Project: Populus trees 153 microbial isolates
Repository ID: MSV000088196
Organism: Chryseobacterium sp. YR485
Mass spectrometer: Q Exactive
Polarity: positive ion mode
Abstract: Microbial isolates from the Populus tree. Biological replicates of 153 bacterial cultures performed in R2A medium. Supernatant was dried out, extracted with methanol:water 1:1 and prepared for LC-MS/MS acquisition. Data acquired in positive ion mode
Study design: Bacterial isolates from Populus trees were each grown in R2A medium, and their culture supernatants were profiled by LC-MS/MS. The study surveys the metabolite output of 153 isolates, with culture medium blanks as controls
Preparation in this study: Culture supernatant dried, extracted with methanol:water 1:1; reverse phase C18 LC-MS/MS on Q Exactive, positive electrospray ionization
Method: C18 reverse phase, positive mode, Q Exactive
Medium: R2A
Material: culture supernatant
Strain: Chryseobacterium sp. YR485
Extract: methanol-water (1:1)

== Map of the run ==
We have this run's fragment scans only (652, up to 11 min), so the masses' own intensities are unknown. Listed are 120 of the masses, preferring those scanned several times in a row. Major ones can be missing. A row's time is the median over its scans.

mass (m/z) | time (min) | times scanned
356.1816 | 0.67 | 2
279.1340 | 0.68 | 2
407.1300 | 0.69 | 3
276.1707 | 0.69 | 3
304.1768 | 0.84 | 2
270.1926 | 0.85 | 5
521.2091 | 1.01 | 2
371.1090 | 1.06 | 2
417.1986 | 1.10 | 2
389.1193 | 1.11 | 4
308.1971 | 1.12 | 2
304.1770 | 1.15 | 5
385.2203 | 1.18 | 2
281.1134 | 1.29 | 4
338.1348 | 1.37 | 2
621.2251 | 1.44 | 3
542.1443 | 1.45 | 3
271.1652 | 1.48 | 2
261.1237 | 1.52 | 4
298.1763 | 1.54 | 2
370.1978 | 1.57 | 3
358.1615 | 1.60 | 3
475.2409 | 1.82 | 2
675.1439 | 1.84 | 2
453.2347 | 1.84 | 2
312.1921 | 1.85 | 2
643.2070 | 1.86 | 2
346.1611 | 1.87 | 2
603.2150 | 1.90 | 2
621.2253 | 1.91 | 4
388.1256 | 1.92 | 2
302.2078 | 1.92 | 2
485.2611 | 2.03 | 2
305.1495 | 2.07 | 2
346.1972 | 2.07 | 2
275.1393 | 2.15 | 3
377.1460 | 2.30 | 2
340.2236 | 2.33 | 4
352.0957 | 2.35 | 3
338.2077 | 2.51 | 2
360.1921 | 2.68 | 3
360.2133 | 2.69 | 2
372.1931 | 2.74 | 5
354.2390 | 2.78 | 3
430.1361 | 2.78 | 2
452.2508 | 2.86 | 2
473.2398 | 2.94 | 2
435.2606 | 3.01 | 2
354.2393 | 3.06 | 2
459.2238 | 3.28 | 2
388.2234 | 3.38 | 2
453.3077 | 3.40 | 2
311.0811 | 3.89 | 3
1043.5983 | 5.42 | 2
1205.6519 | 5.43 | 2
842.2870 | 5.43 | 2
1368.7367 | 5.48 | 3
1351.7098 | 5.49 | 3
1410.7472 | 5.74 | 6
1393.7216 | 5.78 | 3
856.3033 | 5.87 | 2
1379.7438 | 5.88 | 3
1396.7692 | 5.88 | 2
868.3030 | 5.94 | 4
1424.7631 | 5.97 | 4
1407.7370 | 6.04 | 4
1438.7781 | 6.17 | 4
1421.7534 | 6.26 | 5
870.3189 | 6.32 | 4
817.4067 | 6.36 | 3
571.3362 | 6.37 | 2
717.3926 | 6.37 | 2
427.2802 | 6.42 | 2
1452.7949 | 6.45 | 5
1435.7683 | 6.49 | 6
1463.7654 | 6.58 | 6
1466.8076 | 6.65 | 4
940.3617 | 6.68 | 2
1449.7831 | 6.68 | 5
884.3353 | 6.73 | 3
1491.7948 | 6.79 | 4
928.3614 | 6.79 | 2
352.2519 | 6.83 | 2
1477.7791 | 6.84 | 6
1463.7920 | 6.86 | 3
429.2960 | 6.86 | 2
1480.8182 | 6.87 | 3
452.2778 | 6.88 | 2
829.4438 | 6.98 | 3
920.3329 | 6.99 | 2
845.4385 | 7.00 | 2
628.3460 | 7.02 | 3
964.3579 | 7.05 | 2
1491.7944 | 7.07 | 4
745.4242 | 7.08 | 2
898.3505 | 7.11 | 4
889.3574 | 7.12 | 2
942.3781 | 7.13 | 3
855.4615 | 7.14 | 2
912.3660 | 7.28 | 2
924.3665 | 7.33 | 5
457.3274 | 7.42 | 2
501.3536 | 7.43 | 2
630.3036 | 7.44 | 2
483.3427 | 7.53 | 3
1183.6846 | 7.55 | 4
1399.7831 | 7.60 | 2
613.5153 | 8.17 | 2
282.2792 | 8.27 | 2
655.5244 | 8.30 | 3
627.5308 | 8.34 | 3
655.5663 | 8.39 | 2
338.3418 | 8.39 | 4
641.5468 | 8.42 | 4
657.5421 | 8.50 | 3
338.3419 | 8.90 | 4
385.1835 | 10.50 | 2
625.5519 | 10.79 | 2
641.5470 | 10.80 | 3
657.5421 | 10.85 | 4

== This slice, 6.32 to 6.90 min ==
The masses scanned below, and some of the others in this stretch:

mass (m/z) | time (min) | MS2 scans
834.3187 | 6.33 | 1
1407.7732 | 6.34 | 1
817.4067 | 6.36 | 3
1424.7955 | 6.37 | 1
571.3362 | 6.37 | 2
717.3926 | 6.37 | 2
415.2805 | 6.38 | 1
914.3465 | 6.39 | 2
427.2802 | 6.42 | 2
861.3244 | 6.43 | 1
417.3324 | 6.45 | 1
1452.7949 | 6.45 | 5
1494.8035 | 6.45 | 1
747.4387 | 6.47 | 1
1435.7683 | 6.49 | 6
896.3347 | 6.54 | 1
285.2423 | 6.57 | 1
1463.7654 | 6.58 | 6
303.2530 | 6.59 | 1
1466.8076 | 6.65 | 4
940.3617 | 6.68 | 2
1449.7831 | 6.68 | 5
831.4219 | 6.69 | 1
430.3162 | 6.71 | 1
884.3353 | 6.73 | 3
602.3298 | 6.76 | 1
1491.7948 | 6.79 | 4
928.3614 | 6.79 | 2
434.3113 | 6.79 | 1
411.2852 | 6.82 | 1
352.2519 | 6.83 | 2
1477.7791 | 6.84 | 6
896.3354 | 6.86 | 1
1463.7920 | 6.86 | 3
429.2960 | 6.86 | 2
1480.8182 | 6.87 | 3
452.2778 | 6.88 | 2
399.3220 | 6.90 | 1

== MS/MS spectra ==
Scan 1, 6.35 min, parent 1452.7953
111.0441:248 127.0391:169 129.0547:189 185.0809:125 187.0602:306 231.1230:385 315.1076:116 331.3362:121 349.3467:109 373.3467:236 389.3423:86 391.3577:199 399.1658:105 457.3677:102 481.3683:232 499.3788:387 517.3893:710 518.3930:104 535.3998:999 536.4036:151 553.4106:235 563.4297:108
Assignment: Fragments with one fitting formula: 129.0547 C6H9O3+, 127.0391 C6H7O3+, 111.0441 C6H7O2+. Formula: undetermined. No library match.

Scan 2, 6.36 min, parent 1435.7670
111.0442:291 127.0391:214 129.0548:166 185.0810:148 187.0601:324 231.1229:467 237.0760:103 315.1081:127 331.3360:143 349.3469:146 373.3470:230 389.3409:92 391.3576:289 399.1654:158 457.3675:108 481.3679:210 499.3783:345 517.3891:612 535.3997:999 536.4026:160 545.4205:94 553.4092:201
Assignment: Fragments with one fitting formula: 129.0548 C6H9O3+, 127.0391 C6H7O3+, 111.0442 C6H7O2+. Formula: undetermined. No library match.

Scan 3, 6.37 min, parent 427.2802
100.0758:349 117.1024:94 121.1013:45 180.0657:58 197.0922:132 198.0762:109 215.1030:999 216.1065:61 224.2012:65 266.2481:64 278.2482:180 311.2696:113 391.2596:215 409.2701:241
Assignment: Ion formula probably C22H39N2O6+. Confidence 0.82.
Peaks:
- m/z 100.0758 C5H10NO+
- m/z 117.1024 C5H13N2O+
- m/z 121.1013 C9H13+
- m/z 180.0657 C9H10NO3+
- m/z 197.0922 C9H13N2O3+
- m/z 198.0762 C9H12NO4+
- m/z 215.1030 C9H15N2O4+
- m/z 224.2012 C14H26NO+
- m/z 266.2481 C17H32NO+
- m/z 278.2482 C18H32NO+
- m/z 311.2696 C18H35N2O2+
- m/z 391.2596 C22H35N2O4+
- m/z 409.2701 C22H37N2O5+

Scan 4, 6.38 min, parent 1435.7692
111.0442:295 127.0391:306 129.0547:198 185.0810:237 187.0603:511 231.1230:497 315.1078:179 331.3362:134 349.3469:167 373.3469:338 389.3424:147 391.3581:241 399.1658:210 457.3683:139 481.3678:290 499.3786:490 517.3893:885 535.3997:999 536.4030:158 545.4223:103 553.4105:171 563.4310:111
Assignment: Fragments with one fitting formula: 129.0547 C6H9O3+, 127.0391 C6H7O3+, 111.0442 C6H7O2+. Formula: undetermined. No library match.

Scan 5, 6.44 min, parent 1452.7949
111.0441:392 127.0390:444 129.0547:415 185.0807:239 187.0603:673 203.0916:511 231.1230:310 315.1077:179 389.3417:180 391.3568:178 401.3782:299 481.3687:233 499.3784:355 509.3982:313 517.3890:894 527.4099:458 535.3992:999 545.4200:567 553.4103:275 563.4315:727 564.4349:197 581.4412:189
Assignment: Fragments with one fitting formula: 129.0547 C6H9O3+, 127.0390 C6H7O3+, 111.0441 C6H7O2+. Formula: undetermined. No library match.

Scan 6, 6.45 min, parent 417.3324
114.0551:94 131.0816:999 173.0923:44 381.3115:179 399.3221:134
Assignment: Likely formula C22H44N2O5 ([M+H]+, ion C22H45N2O5+). Confidence 0.98.
Peaks:
- m/z 114.0551 C5H8NO2+
- m/z 131.0816 C5H11N2O2+
- m/z 173.0923 C7H13N2O3+
- m/z 381.3115 C22H41N2O3+
- m/z 399.3221 C22H43N2O4+

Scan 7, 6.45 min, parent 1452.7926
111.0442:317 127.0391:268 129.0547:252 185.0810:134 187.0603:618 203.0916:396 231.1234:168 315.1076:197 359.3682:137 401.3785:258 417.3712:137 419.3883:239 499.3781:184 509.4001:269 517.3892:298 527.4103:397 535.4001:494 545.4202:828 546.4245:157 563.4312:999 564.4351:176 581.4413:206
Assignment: Fragments with one fitting formula: 129.0547 C6H9O3+, 127.0391 C6H7O3+, 111.0442 C6H7O2+. Formula: undetermined. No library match.

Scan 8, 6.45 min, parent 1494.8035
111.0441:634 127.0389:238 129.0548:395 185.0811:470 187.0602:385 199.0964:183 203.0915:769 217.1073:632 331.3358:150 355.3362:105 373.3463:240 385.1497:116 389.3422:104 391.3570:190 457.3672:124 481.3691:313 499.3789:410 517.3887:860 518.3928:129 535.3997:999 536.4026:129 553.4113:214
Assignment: Fragments with one fitting formula: 129.0548 C6H9O3+, 127.0389 C6H7O3+, 111.0441 C6H7O2+. Formula: undetermined. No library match.

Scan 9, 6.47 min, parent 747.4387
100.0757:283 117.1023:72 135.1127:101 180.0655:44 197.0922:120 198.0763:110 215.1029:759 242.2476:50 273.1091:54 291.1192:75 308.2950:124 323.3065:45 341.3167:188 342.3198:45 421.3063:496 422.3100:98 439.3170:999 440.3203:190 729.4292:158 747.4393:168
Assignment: Mass differences fit H2O to 729.4292. Fragments with one fitting formula: 135.1127 C5H15N2O2+, 117.1023 C5H13N2O+, 100.0757 C5H10NO+. Tentative formulas, best first: C35H63N4O13+ 0.37. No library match.

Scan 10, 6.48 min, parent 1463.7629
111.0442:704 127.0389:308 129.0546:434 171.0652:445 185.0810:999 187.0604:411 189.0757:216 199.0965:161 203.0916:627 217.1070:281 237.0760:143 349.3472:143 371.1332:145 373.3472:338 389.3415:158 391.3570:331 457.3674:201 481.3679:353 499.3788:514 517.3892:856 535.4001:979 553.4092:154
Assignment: Fragments with one fitting formula: 129.0546 C6H9O3+, 127.0389 C6H7O3+, 111.0442 C6H7O2+. Formula: undetermined. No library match.

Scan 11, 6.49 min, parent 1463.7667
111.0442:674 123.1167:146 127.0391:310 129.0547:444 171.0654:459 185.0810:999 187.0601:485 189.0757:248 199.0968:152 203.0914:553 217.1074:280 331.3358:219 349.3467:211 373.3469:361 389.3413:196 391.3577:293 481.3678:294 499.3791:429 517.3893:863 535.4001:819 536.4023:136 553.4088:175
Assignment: Fragments with one fitting formula: 171.0654 C8H11O4+, 129.0547 C6H9O3+, 127.0391 C6H7O3+, 123.1167 C9H15+, 111.0442 C6H7O2+. Formula: undetermined. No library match.

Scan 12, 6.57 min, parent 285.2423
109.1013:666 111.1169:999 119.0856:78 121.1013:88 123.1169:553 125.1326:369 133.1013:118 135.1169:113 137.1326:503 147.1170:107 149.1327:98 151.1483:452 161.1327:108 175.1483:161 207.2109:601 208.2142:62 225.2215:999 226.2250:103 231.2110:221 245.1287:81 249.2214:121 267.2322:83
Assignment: Composition C17H33O3+; not identified further. Confidence 0.99.
Peaks:
- m/z 109.1013 C8H13+
- m/z 111.1169 C8H15+
- m/z 119.0856 C9H11+
- m/z 121.1013 C9H13+
- m/z 123.1169 C9H15+
- m/z 125.1326 C9H17+
- m/z 133.1013 C10H13+
- m/z 135.1169 C10H15+
- m/z 137.1326 C10H17+
- m/z 147.1170 C11H15+
- m/z 149.1327 C11H17+
- m/z 151.1483 C11H19+
- m/z 207.2109 C15H27+
- m/z 225.2215 C15H29O+
- m/z 231.2110 C17H27+
- m/z 249.2214 C17H29O+
- m/z 267.2322 C17H31O2+

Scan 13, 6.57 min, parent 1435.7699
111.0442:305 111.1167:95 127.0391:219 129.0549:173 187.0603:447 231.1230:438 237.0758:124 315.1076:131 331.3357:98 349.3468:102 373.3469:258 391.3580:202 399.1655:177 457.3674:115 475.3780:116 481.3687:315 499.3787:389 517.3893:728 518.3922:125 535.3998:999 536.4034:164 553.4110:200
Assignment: Fragments with one fitting formula: 129.0549 C6H9O3+, 127.0391 C6H7O3+, 111.1167 C8H15+, 111.0442 C6H7O2+. Formula: undetermined. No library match.

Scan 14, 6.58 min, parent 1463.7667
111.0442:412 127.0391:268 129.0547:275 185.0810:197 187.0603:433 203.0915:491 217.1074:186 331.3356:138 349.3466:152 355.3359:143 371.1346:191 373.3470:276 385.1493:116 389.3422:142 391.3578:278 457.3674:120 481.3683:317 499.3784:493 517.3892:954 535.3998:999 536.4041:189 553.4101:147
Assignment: Fragments with one fitting formula: 129.0547 C6H9O3+, 127.0391 C6H7O3+, 111.0442 C6H7O2+. Formula: undetermined. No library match.

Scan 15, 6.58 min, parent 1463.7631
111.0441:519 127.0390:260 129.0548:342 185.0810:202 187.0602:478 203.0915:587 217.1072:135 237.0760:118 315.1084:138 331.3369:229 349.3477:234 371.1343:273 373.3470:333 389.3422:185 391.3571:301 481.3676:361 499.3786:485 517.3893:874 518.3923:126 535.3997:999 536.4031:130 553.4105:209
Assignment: Fragments with one fitting formula: 129.0548 C6H9O3+, 127.0390 C6H7O3+, 111.0441 C6H7O2+. Formula: undetermined. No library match.

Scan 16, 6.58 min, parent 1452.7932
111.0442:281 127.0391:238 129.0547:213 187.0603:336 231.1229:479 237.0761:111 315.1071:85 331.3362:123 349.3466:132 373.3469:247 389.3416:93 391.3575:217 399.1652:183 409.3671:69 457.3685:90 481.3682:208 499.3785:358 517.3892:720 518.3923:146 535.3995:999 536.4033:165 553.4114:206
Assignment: Fragments with one fitting formula: 129.0547 C6H9O3+, 127.0391 C6H7O3+, 111.0442 C6H7O2+. Formula: undetermined. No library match.

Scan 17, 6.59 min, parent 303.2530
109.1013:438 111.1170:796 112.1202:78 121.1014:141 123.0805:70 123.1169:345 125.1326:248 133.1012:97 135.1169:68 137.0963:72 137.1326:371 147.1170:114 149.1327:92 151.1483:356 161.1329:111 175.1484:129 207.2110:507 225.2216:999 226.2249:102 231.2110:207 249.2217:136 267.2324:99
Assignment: Likely formula C17H34O4 ([M+H]+, ion C17H35O4+). Confidence 1.00.
Peaks:
- m/z 109.1013 C8H13+
- m/z 111.1170 C8H15+
- m/z 121.1014 C9H13+
- m/z 123.0805 C8H11O+
- m/z 123.1169 C9H15+
- m/z 125.1326 C9H17+
- m/z 133.1012 C10H13+
- m/z 135.1169 C10H15+
- m/z 137.0963 C9H13O+
- m/z 137.1326 C10H17+
- m/z 147.1170 C11H15+
- m/z 149.1327 C11H17+
- m/z 151.1483 C11H19+
- m/z 161.1329 C12H17+
- m/z 207.2110 C15H27+
- m/z 225.2216 C15H29O+
- m/z 231.2110 C17H27+
- m/z 249.2217 C17H29O+
- m/z 267.2324 C17H31O2+

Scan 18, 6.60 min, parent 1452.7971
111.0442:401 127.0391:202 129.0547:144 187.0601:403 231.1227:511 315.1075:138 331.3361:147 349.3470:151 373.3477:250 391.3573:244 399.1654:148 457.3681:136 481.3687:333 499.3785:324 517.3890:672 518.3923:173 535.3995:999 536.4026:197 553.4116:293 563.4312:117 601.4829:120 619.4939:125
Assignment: Fragments with one fitting formula: 129.0547 C6H9O3+, 127.0391 C6H7O3+, 111.0442 C6H7O2+. Formula: undetermined. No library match.

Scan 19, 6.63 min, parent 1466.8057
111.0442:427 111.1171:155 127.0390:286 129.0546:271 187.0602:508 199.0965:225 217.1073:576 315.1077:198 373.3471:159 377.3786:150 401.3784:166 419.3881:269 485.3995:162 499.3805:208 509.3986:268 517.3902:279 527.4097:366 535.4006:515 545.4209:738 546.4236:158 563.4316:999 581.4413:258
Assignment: Fragments with one fitting formula: 129.0546 C6H9O3+, 127.0390 C6H7O3+, 111.1171 C8H15+, 111.0442 C6H7O2+. Formula: undetermined. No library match.

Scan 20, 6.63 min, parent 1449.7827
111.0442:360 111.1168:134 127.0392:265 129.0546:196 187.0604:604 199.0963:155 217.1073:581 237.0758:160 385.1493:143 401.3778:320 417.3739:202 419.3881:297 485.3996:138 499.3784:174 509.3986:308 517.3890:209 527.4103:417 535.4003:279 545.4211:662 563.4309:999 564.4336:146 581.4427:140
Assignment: Ion formula probably C71H109N12O20+. A better scan would help confirm this. Confidence 0.63.
Peaks:
- m/z 111.0442 C6H7O2+
- m/z 111.1168 C8H15+
- m/z 127.0392 C6H7O3+
- m/z 129.0546 C6H9O3+
- m/z 187.0604 C8H11O5+
- m/z 199.0963 C10H15O4+
- m/z 217.1073 C10H17O5+
- m/z 237.0758 C12H13O5+
- m/z 401.3778 C28H49O+
- m/z 417.3739 C28H49O2+
- m/z 419.3881 C28H51O2+
- m/z 485.3996 C32H53O3+

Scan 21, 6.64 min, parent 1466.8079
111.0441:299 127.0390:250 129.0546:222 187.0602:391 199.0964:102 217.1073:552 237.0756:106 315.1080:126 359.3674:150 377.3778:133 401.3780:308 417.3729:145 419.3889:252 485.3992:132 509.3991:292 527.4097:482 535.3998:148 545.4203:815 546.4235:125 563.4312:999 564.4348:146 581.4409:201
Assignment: Ion formula probably C71H112N13O20+. Another ion of the same compound would help confirm this. Confidence 0.64.
Peaks:
- m/z 111.0441 C6H7O2+
- m/z 127.0390 C6H7O3+
- m/z 129.0546 C6H9O3+
- m/z 187.0602 C8H11O5+
- m/z 199.0964 C10H15O4+
- m/z 217.1073 C10H17O5+
- m/z 237.0756 C12H13O5+
- m/z 359.3674 C26H47+
- m/z 377.3778 C26H49O+
- m/z 401.3780 C28H49O+
- m/z 417.3729 C28H49O2+
- m/z 419.3889 C28H51O2+
- m/z 485.3992 C32H53O3+
- m/z 509.3991 C34H53O3+

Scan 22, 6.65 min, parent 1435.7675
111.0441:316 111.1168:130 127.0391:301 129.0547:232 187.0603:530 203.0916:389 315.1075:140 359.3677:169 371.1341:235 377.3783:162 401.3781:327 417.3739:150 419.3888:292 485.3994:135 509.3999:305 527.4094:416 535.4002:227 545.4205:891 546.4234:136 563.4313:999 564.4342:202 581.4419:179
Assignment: Fragments with one fitting formula: 129.0547 C6H9O3+, 127.0391 C6H7O3+, 111.1168 C8H15+, 111.0441 C6H7O2+. Formula: undetermined. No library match.

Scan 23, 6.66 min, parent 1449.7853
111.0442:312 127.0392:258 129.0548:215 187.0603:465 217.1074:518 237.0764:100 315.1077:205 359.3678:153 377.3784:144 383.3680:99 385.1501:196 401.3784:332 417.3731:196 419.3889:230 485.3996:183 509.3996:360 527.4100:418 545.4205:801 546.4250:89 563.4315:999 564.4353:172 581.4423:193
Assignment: Fragments with one fitting formula: 129.0548 C6H9O3+, 127.0392 C6H7O3+, 111.0442 C6H7O2+. Formula: undetermined. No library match.

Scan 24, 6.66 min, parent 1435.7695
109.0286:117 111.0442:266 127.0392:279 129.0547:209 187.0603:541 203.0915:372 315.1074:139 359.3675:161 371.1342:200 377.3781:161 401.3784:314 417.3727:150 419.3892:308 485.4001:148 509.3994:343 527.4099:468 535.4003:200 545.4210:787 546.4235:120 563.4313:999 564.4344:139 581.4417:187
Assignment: Fragments with one fitting formula: 129.0547 C6H9O3+, 127.0392 C6H7O3+, 111.0442 C6H7O2+, 109.0286 C6H5O2+. Formula: undetermined. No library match.

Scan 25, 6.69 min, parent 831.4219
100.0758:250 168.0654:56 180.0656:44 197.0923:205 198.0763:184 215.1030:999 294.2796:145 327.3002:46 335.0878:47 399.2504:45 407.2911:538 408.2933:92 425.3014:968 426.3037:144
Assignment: Fragments with one fitting formula: 168.0654 C8H10NO3+, 100.0758 C5H10NO+. Formula: undetermined. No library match.

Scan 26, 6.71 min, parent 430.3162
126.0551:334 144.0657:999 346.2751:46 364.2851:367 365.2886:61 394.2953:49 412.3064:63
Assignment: Composition C23H44NO6+; not identified further. Confidence 1.00.
Peaks:
- m/z 126.0551 C6H8NO2+
- m/z 144.0657 C6H10NO3+
- m/z 346.2751 C22H36NO2+
- m/z 364.2851 C22H38NO3+
- m/z 394.2953 C23H40NO4+
- m/z 412.3064 C23H42NO5+

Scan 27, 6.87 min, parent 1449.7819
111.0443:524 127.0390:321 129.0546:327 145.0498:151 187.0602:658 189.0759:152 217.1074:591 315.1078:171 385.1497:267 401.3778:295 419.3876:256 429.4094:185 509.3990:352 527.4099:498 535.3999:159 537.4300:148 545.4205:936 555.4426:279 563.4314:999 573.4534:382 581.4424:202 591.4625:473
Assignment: Fragments with one fitting formula: 145.0498 C6H9O4+, 129.0546 C6H9O3+, 127.0390 C6H7O3+, 111.0443 C6H7O2+. Formula: undetermined. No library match.

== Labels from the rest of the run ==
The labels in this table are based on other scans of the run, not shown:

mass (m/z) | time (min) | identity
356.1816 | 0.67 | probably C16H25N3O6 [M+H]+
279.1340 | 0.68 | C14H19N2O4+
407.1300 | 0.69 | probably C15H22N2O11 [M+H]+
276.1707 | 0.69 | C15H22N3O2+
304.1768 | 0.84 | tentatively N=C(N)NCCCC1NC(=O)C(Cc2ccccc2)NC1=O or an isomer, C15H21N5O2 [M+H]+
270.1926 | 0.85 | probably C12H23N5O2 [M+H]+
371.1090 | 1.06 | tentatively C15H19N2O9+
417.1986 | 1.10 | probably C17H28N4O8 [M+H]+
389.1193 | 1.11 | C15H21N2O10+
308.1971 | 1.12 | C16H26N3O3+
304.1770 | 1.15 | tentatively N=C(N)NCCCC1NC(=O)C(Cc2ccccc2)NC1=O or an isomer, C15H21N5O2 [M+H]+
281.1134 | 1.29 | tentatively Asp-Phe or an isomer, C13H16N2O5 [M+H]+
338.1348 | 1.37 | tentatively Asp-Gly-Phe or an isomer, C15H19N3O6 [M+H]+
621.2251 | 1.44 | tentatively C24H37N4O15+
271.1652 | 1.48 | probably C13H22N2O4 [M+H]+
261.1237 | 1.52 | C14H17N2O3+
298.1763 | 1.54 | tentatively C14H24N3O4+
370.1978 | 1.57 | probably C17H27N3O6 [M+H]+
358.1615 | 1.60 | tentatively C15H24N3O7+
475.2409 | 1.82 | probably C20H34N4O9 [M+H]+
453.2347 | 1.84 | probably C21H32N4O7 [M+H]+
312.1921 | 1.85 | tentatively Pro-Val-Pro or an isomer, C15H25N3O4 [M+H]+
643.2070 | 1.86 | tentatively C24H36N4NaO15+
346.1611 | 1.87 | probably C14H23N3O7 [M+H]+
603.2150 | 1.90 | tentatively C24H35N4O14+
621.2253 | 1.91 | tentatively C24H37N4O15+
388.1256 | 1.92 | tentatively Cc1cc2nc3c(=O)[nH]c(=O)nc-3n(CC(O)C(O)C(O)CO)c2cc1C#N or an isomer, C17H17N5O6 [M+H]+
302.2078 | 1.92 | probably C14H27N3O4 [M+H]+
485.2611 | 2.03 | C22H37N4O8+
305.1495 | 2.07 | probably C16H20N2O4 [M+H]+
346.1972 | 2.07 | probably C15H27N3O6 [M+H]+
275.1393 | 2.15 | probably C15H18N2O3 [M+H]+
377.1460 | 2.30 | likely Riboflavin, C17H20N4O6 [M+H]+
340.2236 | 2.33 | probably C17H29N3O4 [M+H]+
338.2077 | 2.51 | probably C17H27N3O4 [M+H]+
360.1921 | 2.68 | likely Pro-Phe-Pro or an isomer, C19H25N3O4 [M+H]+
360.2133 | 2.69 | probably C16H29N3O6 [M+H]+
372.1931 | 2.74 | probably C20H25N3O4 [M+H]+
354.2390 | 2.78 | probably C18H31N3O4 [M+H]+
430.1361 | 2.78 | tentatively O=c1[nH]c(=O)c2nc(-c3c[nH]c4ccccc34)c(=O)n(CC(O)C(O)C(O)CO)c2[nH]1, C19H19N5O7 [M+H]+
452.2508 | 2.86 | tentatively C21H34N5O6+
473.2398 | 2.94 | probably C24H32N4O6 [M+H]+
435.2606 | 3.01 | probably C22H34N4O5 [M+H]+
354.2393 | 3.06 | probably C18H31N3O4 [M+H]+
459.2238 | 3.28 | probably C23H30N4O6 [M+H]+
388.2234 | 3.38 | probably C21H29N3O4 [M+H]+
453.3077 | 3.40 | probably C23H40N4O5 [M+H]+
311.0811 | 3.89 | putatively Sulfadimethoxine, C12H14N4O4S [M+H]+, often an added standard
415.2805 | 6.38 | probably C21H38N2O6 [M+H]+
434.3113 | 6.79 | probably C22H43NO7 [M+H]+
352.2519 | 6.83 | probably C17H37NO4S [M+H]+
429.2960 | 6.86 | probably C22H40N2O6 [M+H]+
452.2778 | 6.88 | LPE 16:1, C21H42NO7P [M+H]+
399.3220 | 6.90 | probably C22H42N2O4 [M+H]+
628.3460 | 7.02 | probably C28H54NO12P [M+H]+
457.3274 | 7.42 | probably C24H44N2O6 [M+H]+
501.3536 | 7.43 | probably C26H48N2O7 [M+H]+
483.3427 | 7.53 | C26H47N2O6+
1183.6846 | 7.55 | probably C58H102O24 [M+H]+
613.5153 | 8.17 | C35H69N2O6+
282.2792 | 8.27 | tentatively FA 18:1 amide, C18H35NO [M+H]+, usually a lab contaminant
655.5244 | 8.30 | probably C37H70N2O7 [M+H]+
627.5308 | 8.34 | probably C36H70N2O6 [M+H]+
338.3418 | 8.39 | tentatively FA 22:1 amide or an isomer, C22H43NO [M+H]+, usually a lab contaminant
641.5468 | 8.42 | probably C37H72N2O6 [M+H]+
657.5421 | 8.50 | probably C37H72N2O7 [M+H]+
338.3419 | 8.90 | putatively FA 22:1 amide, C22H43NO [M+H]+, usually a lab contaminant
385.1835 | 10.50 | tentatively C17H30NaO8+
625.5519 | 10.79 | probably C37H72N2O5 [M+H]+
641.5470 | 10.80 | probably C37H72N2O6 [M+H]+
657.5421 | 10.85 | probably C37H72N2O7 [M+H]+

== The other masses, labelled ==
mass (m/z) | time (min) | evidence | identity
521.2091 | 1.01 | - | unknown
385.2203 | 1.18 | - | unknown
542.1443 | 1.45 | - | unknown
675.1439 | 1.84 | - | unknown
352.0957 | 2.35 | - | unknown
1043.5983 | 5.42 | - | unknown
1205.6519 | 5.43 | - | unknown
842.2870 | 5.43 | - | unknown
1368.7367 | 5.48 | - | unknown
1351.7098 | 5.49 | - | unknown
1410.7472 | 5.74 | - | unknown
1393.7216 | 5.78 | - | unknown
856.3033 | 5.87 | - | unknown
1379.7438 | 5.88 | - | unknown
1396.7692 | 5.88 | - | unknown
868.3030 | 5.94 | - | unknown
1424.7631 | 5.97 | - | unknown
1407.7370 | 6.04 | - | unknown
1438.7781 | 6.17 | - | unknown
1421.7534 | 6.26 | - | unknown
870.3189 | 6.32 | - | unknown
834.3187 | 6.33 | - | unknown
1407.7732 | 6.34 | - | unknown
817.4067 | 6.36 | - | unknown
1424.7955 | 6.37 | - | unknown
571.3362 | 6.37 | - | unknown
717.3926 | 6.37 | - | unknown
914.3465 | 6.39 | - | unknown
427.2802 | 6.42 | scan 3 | tentatively C22H39N2O6+
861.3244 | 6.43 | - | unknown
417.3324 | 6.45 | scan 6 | probably C22H44N2O5 [M+H]+
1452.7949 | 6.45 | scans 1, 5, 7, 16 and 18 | unknown
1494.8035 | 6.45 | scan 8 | unknown
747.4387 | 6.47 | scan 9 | unknown
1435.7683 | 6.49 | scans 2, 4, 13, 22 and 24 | unknown
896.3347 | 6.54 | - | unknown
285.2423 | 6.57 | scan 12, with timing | probably [M+H-H2O]+ of the molecule that gives 303.2530 (C17H34O4)
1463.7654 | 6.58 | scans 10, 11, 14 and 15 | unknown
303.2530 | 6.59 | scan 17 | probably C17H34O4 [M+H]+
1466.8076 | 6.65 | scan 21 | tentatively C71H112N13O20+
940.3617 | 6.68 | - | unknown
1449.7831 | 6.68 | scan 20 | tentatively C71H109N12O20+
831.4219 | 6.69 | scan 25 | unknown
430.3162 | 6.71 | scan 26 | C23H44NO6+
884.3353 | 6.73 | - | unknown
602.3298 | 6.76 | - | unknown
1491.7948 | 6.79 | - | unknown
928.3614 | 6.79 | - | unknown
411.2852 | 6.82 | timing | probably [M+H-H2O]+ of the molecule that gives 429.2960 (C22H40N2O6)
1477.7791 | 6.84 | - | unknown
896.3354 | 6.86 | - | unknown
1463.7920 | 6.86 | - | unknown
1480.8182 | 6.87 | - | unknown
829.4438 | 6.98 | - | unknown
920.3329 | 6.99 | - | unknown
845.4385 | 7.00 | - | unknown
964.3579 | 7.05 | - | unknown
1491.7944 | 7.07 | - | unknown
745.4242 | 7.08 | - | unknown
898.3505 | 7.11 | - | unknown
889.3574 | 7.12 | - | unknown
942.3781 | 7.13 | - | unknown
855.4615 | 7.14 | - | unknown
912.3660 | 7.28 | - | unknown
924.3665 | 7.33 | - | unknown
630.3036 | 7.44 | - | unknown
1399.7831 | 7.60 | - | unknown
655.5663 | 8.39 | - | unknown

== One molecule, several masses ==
- At 6.59 min, 2 masses probably come from one molecule, C17H34O4: 303.2530 [M+H]+ and 285.2423 [M+H-H2O]+.
- At 6.86 min, 2 masses probably come from one molecule, C22H40N2O6: 429.2960 [M+H]+ and 411.2852 [M+H-H2O]+.